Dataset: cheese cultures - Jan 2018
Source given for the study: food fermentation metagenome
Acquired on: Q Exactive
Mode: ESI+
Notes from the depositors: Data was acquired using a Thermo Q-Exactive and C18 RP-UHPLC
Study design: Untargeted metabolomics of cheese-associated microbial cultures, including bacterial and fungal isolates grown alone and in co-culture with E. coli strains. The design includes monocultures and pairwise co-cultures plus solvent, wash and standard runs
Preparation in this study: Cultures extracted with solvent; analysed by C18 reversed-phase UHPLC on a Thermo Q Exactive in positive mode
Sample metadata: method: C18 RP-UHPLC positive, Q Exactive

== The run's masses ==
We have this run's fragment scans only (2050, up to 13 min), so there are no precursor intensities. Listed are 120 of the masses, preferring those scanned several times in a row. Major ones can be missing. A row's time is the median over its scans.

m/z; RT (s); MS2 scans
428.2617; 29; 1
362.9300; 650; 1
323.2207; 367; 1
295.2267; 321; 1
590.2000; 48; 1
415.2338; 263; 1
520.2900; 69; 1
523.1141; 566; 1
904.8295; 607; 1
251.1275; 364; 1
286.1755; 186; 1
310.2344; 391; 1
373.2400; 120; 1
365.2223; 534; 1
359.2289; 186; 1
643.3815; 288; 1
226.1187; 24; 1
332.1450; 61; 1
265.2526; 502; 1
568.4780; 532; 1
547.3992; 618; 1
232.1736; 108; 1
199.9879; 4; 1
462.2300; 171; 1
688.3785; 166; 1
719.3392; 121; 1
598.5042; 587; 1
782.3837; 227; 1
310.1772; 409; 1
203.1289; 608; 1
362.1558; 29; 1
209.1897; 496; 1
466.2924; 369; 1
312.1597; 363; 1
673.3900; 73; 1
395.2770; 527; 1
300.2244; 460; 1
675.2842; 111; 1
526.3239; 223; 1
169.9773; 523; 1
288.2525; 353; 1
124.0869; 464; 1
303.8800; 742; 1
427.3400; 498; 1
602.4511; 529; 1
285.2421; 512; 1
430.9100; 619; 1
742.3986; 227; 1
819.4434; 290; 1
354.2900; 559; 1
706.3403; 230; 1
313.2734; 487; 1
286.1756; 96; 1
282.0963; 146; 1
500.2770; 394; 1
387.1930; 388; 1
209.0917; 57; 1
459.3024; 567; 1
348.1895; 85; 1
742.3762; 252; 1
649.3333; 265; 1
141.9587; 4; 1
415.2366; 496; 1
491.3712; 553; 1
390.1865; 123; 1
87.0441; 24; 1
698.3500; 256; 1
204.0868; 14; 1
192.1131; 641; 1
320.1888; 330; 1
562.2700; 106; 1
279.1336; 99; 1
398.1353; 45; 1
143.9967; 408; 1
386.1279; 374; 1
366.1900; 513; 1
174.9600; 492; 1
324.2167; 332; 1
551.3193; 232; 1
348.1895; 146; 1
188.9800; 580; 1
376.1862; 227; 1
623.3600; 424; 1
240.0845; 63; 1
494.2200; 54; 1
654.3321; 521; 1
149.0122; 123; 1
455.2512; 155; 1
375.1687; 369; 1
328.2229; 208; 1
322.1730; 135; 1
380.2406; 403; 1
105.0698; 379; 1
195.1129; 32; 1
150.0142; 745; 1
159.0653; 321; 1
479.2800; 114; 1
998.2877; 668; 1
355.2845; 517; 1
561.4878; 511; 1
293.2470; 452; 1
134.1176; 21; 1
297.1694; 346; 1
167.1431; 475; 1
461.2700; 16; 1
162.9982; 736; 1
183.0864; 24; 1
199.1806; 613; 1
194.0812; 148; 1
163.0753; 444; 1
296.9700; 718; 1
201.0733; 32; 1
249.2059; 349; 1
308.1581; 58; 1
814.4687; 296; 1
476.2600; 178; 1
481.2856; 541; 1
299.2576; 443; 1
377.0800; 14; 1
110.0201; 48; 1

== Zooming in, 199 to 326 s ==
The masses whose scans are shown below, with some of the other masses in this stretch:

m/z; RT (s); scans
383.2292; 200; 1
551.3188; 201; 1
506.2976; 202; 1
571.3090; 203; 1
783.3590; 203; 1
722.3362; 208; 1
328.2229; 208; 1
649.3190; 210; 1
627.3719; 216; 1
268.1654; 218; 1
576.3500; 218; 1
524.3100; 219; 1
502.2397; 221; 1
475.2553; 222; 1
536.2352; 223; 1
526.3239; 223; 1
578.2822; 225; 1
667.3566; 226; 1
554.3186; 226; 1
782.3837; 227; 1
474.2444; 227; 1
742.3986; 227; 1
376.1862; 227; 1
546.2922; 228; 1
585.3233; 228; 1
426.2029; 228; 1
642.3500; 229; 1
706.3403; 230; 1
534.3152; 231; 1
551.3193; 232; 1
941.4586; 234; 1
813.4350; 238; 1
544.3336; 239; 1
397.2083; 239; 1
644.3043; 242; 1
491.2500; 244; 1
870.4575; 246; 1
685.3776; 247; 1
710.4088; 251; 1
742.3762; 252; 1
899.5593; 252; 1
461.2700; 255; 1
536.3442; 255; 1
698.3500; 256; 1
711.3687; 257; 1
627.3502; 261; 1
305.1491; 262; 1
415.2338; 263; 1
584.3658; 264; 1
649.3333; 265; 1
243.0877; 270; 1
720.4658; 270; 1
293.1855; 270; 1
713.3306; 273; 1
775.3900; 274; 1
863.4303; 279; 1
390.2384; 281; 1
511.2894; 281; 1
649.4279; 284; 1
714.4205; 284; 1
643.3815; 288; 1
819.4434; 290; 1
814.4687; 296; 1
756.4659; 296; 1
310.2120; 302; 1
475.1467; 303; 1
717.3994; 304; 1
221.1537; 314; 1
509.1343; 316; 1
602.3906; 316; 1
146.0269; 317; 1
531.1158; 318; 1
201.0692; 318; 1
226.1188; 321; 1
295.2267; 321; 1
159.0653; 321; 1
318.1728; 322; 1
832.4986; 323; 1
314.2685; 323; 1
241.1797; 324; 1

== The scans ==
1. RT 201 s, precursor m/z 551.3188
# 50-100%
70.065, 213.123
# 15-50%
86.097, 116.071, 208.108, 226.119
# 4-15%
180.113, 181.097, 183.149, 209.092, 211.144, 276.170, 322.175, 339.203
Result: Likely formula C26H42N6O7 ([M+H]+, ion C26H43N6O7+).
Peaks: m/z 70.065 C4H8N+; m/z 86.097 C5H12N+; m/z 116.071 C5H10NO2+; m/z 180.113 C9H14N3O+; m/z 181.097 C9H13N2O2+; m/z 183.149 C10H19N2O+; m/z 208.108 C10H14N3O2+; m/z 209.092 C10H13N2O3+; m/z 211.144 C11H19N2O2+; m/z 213.123 C10H17N2O3+; m/z 226.119 C10H16N3O3+; m/z 276.170 C15H22N3O2+; m/z 322.175 C16H24N3O4+; m/z 339.203 C16H27N4O4+
Ranked candidates for C26H42N6O7 [M+H]+: CC(C)CC(NC(=O)C1CCCN1C(=O)C(N)CCC(N)=O)C(=O)N1CCCC1C(=O)N1CCCC1C(=O)O (in silico), p=0.08; CCC(C)C(NC(=O)C(CCC(N)=O)NC(=O)C1CCCN1)C(=O)N1CCCC1C(=O)N1CCCC1C(=O)O (in silico), p=0.03; CCC(C)C(NC(=O)C1CCCN1C(=O)C(N)CCC(N)=O)C(=O)N1CCCC1C(=O)N1CCCC1C(=O)O (in silico), p=0.03; other, p=0.86

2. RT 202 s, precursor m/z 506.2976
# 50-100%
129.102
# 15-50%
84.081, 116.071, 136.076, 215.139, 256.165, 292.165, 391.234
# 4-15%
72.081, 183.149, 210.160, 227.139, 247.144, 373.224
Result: Likely formula C25H39N5O6 ([M+H]+, ion C25H40N5O6+).
Peaks: m/z 72.081 C4H10N+; m/z 84.081 C5H10N+; m/z 116.071 C5H10NO2+; m/z 129.102 C6H13N2O+; m/z 136.076 C8H10NO+; m/z 183.149 C10H19N2O+; m/z 210.160 C11H20N3O+; m/z 215.139 C10H19N2O3+; m/z 227.139 C11H19N2O3+; m/z 247.144 C14H19N2O2+; m/z 256.165 C12H22N3O3+; m/z 292.165 C15H22N3O3+; m/z 373.224 C20H29N4O3+; m/z 391.234 C20H31N4O4+
Ranked candidates for C25H39N5O6 [M+H]+: CC(C)C(NC(=O)C(CCCCN)NC(=O)C(N)Cc1ccc(O)cc1)C(=O)N1CCCC1C(=O)O (in silico), p=0.22; other, p=0.78

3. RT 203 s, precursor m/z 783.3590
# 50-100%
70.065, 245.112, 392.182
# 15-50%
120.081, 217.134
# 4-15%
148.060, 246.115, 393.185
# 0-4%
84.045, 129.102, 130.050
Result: The ion at 392.182 would be the monomer if this is a proton-bound dimer. By mass alone: 120.081 C8H10N+, 70.065 C4H8N+. No confident formula. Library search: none.

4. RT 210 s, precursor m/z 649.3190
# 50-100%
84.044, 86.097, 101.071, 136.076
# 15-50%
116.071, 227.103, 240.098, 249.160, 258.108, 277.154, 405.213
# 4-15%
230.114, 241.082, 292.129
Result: By mass alone: 136.076 C8H10NO+, 116.071 C5H10NO2+, 101.071 C4H9N2O+, 86.097 C5H12N+, 84.044 C4H6NO+. No confident formula. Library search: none.

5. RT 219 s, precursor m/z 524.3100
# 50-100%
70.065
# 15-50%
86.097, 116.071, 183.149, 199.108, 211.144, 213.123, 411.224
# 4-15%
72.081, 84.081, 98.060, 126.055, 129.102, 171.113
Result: By mass alone: 171.113 C8H15N2O2+, 129.102 C6H13N2O+, 126.055 C6H8NO2+, 116.071 C5H10NO2+, 98.060 C5H8NO+, 86.097 C5H12N+, 84.081 C5H10N+, 72.081 C4H10N+, 70.065 C4H8N+. No confident formula. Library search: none.

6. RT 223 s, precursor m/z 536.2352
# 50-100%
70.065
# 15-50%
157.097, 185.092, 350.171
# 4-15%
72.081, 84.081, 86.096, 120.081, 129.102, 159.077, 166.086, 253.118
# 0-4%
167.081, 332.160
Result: By mass alone: 159.077 C6H11N2O3+, 157.097 C7H13N2O2+, 86.096 C5H12N+, 70.065 C4H8N+. Tentative formulas, best first: C24H34N5O9+, score 0.08. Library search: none.

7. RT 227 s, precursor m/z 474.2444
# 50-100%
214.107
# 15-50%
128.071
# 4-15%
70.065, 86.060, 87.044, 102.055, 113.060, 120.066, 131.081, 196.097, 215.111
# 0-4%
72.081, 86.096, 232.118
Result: Tentative formulas, best first: C21H36N3O9+, score 0.54. Top candidate: [M+H]+ of C21H35N3O9. If C21H36N3O9+: assigned product ions: 214.107 C10H16NO4+, 196.097 C10H14NO3+, 131.081 C5H11N2O2+, 128.071 C6H10NO2+, 120.066 C4H10NO3+, 113.060 C6H9O2+, 102.055 C4H8NO2+, 87.044 C4H7O2+, 86.060 C4H8NO+, 70.065 C4H8N+. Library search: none.

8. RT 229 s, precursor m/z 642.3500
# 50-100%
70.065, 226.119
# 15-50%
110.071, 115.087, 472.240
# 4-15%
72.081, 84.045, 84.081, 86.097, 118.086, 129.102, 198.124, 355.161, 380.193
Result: Tentative composition C32H52NO12+. The call may need more than this one scan.
Peaks: m/z 70.065 C4H8N+; m/z 72.081 C4H10N+; m/z 84.045 C4H6NO+; m/z 84.081 C5H10N+; m/z 86.097 C5H12N+; m/z 118.086 C5H12NO2+; m/z 355.161 C14H27O10+; m/z 380.193 C16H30NO9+; m/z 472.240 C19H38NO12+
Ranked candidates for C32H51NO12 [M+H]+: C[N+](C)(C)CC(CC(=O)[O-])OC(=O)CCCCCCCCCCCCc1cc(O)cc(OC2OC(C(=O)O)C(O)C(O)C2O)c1 (in silico), p=0.11; other, p=0.89

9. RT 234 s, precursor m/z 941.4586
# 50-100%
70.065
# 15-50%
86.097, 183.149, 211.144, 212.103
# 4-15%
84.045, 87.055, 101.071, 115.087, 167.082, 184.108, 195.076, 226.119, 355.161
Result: By mass alone: 167.082 C8H11N2O2+, 115.087 C5H11N2O+, 101.071 C4H9N2O+, 87.055 C3H7N2O+, 86.097 C5H12N+, 84.045 C4H6NO+, 70.065 C4H8N+. No confident formula. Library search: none.

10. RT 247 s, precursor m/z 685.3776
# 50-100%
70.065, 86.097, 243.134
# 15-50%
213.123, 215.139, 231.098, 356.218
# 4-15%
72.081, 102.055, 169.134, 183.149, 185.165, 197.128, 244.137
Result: Likely formula C31H52N6O11 ([M+H]+, ion C31H53N6O11+).
Peaks: m/z 70.065 C4H8N+; m/z 72.081 C4H10N+; m/z 86.097 C5H12N+; m/z 102.055 C4H8NO2+; m/z 169.134 C9H17N2O+; m/z 183.149 C10H19N2O+; m/z 185.165 C10H21N2O+; m/z 197.128 C10H17N2O2+; m/z 213.123 C10H17N2O3+; m/z 215.139 C10H19N2O3+; m/z 231.098 C9H15N2O5+; m/z 243.134 C11H19N2O4+; m/z 356.218 C17H30N3O5+

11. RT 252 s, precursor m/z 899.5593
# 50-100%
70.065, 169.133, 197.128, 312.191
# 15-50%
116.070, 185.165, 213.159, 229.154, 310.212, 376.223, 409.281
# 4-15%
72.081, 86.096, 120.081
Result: Tentative composition C44H76N8NaO10+. Another ion of the same compound would help confirm this.
Peaks: m/z 70.065 C4H8N+; m/z 72.081 C4H10N+; m/z 86.096 C5H12N+; m/z 116.070 C5H10NO2+; m/z 120.081 C8H10N+; m/z 169.133 C9H17N2O+; m/z 185.165 C10H21N2O+; m/z 197.128 C10H17N2O2+; m/z 213.159 C11H21N2O2+; m/z 229.154 C11H21N2O3+; m/z 310.212 C16H28N3O3+

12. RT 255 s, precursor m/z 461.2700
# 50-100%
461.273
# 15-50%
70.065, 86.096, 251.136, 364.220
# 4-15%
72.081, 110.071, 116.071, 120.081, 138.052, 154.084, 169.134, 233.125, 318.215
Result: By mass alone: 169.134 C9H17N2O+, 120.081 C8H10N+, 116.071 C5H10NO2+, 110.071 C5H8N3+, 86.096 C5H12N+, 72.081 C4H10N+, 70.065 C4H8N+. No confident formula. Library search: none.

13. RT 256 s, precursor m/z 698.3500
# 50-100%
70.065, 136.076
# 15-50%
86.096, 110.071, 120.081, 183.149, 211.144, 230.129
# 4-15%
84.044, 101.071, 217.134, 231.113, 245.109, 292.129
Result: By mass alone: 136.076 C8H10NO+, 120.081 C8H10N+, 110.071 C5H8N3+, 101.071 C4H9N2O+, 86.096 C5H12N+, 84.044 C4H6NO+, 70.065 C4H8N+. Tentative formulas, best first: C33H52N3O13+, score 0.19. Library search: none.

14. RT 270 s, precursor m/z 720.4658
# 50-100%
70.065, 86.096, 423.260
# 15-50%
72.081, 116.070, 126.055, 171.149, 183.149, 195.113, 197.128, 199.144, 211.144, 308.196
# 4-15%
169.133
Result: By mass alone: 171.149 C9H19N2O+, 169.133 C9H17N2O+, 126.055 C6H8NO2+, 116.070 C5H10NO2+, 86.096 C5H12N+, 72.081 C4H10N+, 70.065 C4H8N+. No confident formula. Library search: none.

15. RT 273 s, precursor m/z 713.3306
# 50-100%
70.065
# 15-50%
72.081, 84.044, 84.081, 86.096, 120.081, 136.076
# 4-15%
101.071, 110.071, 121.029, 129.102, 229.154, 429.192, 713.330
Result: Likely formula C33H50N6O8S ([M+Na]+, ion C33H50N6NaO8S+). Another ion of the same compound would help confirm this.
Peaks: m/z 70.065 C4H8N+; m/z 72.081 C4H10N+; m/z 84.044 C4H6NO+; m/z 84.081 C5H10N+; m/z 86.096 C5H12N+; m/z 101.071 C4H9N2O+; m/z 110.071 C5H8N3+; m/z 120.081 C8H10N+; m/z 121.029 C7H5O2+; m/z 129.102 C6H13N2O+; m/z 136.076 C8H10NO+; m/z 229.154 C11H21N2O3+; m/z 713.330 C33H50N6NaO8S+ (precursor)

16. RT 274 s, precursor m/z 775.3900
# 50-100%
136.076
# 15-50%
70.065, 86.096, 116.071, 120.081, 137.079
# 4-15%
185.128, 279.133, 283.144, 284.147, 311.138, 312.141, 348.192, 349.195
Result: By mass alone: 136.076 C8H10NO+, 120.081 C8H10N+, 116.071 C5H10NO2+, 86.096 C5H12N+, 70.065 C4H8N+. No confident formula. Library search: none.

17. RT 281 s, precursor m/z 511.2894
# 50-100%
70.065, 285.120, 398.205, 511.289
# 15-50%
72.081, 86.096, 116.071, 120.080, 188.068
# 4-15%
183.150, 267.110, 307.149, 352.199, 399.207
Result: Likely formula C26H40N4O5 ([M+Na]+, ion C26H40N4NaO5+). Class: Polypeptides. Another ion of the same compound would help confirm this.
Peaks: m/z 70.065 C4H8N+; m/z 72.081 C4H10N+; m/z 86.096 C5H12N+; m/z 116.071 C5H10NO2+; m/z 120.080 C8H10N+; m/z 183.150 C10H19N2O+; m/z 188.068 C9H11NNaO2+; m/z 307.149 C13H22N3NaO4+•; m/z 352.199 C19H27N3NaO2+; m/z 398.205 C20H29N3NaO4+; m/z 511.289 C26H40N4NaO5+ (precursor)

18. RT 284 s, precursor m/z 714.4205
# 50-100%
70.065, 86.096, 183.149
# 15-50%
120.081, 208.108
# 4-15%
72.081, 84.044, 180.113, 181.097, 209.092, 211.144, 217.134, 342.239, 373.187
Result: By mass alone: 120.081 C8H10N+, 86.096 C5H12N+, 84.044 C4H6NO+, 72.081 C4H10N+, 70.065 C4H8N+. No confident formula. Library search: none.

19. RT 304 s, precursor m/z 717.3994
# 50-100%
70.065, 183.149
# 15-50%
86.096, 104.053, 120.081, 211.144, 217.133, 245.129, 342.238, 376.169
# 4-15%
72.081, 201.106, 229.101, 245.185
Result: By mass alone: 120.081 C8H10N+, 86.096 C5H12N+, 72.081 C4H10N+, 70.065 C4H8N+. No confident formula. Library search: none.

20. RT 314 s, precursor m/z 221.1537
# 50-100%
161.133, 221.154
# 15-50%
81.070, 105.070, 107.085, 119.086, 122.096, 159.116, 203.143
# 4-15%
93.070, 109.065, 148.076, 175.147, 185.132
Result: Likely formula C14H20O2 ([M+H]+, ion C14H21O2+).
Peaks: m/z 81.070 C6H9+; m/z 93.070 C7H9+; m/z 105.070 C8H9+; m/z 107.085 C8H11+; m/z 109.065 C7H9O+; m/z 119.086 C9H11+; m/z 159.116 C12H15+; m/z 161.133 C12H17+; m/z 185.132 C14H17+; m/z 203.143 C14H19O+; m/z 221.154 C14H21O2+ (precursor)

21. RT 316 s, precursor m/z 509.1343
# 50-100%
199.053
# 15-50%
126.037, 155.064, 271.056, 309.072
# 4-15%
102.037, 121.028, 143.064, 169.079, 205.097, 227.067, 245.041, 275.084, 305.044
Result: Likely formula C22H28N4O4S3 ([M+H]+, ion C22H29N4O4S3+).
Peaks: m/z 102.037 C4H8NS+; m/z 121.028 C7H5O2+; m/z 126.037 C6H8NS+; m/z 143.064 C6H11N2S+; m/z 155.064 C7H11N2S+; m/z 169.079 C8H13N2S+; m/z 205.097 C11H13N2O2+; m/z 227.067 C10H15N2S2+; m/z 309.072 C14H17N2O2S2+

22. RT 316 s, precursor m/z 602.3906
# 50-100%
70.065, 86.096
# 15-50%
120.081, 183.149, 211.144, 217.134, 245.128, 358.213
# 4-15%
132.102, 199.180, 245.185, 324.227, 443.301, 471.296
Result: Likely formula C32H51N5O6 ([M+H]+, ion C32H52N5O6+).
Peaks: m/z 70.065 C4H8N+; m/z 86.096 C5H12N+; m/z 120.081 C8H10N+; m/z 132.102 C6H14NO2+; m/z 183.149 C10H19N2O+; m/z 199.180 C11H23N2O+; m/z 211.144 C11H19N2O2+; m/z 217.134 C13H17N2O+; m/z 245.128 C14H17N2O2+; m/z 245.185 C12H25N2O3+; m/z 324.227 C17H30N3O3+; m/z 358.213 C20H28N3O3+; m/z 443.301 C25H39N4O3+; m/z 471.296 C26H39N4O4+

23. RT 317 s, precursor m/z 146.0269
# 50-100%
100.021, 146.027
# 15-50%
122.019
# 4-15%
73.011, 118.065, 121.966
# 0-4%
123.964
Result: Tentative composition C5H8NO2S+.
Peaks: m/z 73.011 C3H5S+; m/z 100.021 C4H6NS+; m/z 146.027 C5H8NO2S+ (precursor)
Ranked candidates for C5H7NO2S [M+H]+: 5,6-dihydro-4H-1,3-thiazine-4-carboxylic acid, O=C(O)C1CCSC=N1, p=0.16; CC1=CSC(C(=O)O)N1 (in silico), p=0.10; other, p=0.74

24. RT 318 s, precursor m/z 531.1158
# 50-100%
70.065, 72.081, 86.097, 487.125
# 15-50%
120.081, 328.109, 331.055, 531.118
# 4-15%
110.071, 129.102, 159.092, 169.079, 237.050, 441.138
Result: Appears at about the same time as scan 21, and together they fit one molecule, C22H28N4O4S3, as [M+H]+ there and [M+Na]+ here. The ion is then C22H28N4NaO4S3+.
Peaks: m/z 70.065 C4H8N+; m/z 72.081 C4H10N+; m/z 86.097 C5H12N+; m/z 110.071 C5H8N3+; m/z 120.081 C8H10N+; m/z 129.102 C6H13N2O+; m/z 159.092 C10H11N2+; m/z 169.079 C8H13N2S+; m/z 237.050 C9H14N2NaS2+; m/z 328.109 C15H19N3NaO2S+; m/z 441.138 C20H26N4NaO2S2+; m/z 487.125 C21H28N4NaO2S3+; m/z 531.118 C22H28N4NaO4S3+ (precursor)

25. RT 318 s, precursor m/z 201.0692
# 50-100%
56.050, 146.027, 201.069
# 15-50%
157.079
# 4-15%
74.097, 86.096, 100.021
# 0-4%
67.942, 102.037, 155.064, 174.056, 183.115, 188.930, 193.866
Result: Best formula C8H12N2O2S as [M+H]+; not identified further.
Peaks: m/z 56.050 C3H6N+; m/z 86.096 C5H12N+; m/z 100.021 C4H6NS+; m/z 146.027 C5H8NO2S+; m/z 157.079 C7H13N2S+; m/z 201.069 C8H13N2O2S+ (precursor)

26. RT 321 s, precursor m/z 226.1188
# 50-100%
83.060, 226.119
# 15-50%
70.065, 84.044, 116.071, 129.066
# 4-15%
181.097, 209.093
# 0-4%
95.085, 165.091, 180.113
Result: The ion is C10H16N3O3+.
Peaks: m/z 70.065 C4H8N+; m/z 83.060 C4H7N2+; m/z 84.044 C4H6NO+; m/z 116.071 C5H10NO2+; m/z 129.066 C5H9N2O2+; m/z 180.113 C9H14N3O+; m/z 181.097 C9H13N2O2+; m/z 209.093 C10H13N2O3+; m/z 226.119 C10H16N3O3+ (precursor)

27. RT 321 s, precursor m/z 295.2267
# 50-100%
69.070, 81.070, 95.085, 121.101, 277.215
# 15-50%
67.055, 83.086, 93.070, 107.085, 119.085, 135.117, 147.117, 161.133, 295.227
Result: Level 3: C18H30O3 | [M+H]+ | FA 18:3;O or isomer.
Peaks: m/z 67.055 C5H7+; m/z 69.070 C5H9+; m/z 81.070 C6H9+; m/z 83.086 C6H11+; m/z 93.070 C7H9+; m/z 95.085 C7H11+; m/z 107.085 C8H11+; m/z 119.085 C9H11+; m/z 121.101 C9H13+; m/z 135.117 C10H15+; m/z 147.117 C11H15+; m/z 161.133 C12H17+; m/z 277.215 C18H29O2+; m/z 295.227 C18H31O3+ (precursor)

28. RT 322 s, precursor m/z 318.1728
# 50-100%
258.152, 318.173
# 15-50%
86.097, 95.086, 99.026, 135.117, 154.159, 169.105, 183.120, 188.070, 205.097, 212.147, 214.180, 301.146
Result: The ion is C15H28NO4S+.
Peaks: m/z 86.097 C5H12N+; m/z 95.086 C7H11+; m/z 99.026 C5H7S+; m/z 135.117 C10H15+; m/z 154.159 C10H20N+; m/z 169.105 C10H17S+; m/z 183.120 C11H19S+; m/z 212.147 C12H22NS+; m/z 214.180 C12H24NO2+; m/z 258.152 C13H24NO2S+; m/z 301.146 C15H25O4S+; m/z 318.173 C15H28NO4S+ (precursor)

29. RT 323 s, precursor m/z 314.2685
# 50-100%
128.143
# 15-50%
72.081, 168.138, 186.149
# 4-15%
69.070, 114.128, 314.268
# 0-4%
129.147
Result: The ion is C18H36NO3+.
Peaks: m/z 69.070 C5H9+; m/z 72.081 C4H10N+; m/z 114.128 C7H16N+; m/z 128.143 C8H18N+; m/z 168.138 C10H18NO+; m/z 186.149 C10H20NO2+; m/z 314.268 C18H36NO3+ (precursor)

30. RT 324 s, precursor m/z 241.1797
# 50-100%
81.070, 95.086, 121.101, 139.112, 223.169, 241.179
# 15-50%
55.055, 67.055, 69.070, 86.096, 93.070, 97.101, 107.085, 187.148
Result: Mass differences fit H2O to 223.169, 3 H2O to 187.148. By mass alone: 139.112 C9H15O+, 121.101 C9H13+, 107.085 C8H11+, 97.101 C7H13+, 95.086 C7H11+, 93.070 C7H9+, 81.070 C6H9+, 69.070 C5H9+, 67.055 C5H7+, 55.055 C4H7+. No confident formula. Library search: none.

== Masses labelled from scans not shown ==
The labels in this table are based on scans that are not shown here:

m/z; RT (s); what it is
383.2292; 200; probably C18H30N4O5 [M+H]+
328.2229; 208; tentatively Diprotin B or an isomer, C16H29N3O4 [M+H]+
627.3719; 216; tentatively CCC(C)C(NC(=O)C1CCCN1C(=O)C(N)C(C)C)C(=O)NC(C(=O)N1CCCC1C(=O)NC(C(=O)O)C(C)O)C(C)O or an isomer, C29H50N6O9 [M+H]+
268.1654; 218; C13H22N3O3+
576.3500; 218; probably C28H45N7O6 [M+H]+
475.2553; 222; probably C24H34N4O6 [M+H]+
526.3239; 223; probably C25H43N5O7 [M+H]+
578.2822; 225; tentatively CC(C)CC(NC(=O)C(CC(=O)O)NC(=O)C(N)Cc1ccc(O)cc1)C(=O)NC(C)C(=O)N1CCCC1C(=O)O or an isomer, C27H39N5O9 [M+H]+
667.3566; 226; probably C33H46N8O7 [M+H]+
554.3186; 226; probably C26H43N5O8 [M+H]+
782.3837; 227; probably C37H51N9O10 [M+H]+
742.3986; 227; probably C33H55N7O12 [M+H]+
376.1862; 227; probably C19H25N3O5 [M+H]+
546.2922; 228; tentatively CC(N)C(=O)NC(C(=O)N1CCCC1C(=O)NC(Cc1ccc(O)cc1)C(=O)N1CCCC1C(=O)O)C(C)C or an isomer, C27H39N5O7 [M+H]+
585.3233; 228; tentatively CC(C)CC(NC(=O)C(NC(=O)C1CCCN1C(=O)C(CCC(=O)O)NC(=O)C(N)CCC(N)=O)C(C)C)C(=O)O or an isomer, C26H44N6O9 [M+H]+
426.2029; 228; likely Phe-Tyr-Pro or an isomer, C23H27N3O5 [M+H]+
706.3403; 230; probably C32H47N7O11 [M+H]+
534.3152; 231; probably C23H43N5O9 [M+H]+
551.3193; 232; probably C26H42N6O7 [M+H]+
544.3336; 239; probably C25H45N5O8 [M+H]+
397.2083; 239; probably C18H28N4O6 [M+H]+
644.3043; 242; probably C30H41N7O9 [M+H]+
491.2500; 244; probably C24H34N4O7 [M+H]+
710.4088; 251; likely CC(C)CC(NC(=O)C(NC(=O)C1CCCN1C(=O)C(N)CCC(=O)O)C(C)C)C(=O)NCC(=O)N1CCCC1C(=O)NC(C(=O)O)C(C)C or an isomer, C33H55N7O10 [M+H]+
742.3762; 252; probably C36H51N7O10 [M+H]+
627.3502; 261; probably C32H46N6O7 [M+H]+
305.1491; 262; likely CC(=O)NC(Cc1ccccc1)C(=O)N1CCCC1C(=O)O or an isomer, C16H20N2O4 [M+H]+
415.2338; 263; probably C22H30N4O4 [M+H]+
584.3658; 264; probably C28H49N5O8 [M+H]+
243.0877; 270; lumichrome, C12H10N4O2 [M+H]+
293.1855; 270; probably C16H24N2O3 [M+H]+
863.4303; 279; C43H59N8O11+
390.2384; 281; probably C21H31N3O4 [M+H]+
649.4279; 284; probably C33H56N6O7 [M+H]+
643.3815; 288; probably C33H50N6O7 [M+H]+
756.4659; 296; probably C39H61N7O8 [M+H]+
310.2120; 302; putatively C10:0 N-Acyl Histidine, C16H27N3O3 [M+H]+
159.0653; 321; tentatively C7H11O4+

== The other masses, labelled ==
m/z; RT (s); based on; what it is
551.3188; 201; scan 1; probably C26H42N6O7 [M+H]+
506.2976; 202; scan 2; probably C25H39N5O6 [M+H]+
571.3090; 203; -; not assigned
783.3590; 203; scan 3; not assigned
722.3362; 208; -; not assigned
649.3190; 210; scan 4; not assigned
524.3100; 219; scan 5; not assigned
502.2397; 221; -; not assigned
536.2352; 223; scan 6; not assigned
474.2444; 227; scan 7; not assigned
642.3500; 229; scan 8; tentatively C32H52NO12+
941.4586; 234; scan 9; not assigned
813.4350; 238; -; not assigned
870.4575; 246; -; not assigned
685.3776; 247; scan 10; probably C31H52N6O11 [M+H]+
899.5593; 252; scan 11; tentatively C44H76N8NaO10+
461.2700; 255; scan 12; not assigned
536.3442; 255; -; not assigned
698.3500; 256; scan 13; not assigned
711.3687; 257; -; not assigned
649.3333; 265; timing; probably [M+Na]+ of the molecule that gives 627.3502 (C32H46N6O7)
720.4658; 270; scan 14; not assigned
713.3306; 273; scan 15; probably C33H50N6O8S [M+Na]+
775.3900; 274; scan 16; not assigned
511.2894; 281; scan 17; probably C26H40N4O5 [M+Na]+
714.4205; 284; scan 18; not assigned
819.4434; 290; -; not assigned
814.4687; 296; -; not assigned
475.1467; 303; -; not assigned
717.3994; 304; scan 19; not assigned
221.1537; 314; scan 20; probably C14H20O2 [M+H]+
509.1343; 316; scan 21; probably C22H28N4O4S3 [M+H]+
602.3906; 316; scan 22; probably C32H51N5O6 [M+H]+
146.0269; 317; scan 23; tentatively C5H8NO2S+
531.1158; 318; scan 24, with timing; probably [M+Na]+ of the molecule that gives 509.1343 (C22H28N4O4S3)
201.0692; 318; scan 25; probably C8H12N2O2S [M+H]+
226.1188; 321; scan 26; C10H16N3O3+
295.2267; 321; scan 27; tentatively FA 18:3;O or an isomer, C18H30O3 [M+H]+
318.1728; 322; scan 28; C15H28NO4S+
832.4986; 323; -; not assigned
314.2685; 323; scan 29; C18H36NO3+
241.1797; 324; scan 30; not assigned

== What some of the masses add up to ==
- At 261 s, 2 masses probably come from one molecule, C32H46N6O7: 627.3502 [M+H]+ and 649.3333 [M+Na]+.
- At 316 s, 2 masses probably come from one molecule, C22H28N4O4S3: 509.1343 [M+H]+ and 531.1158 [M+Na]+.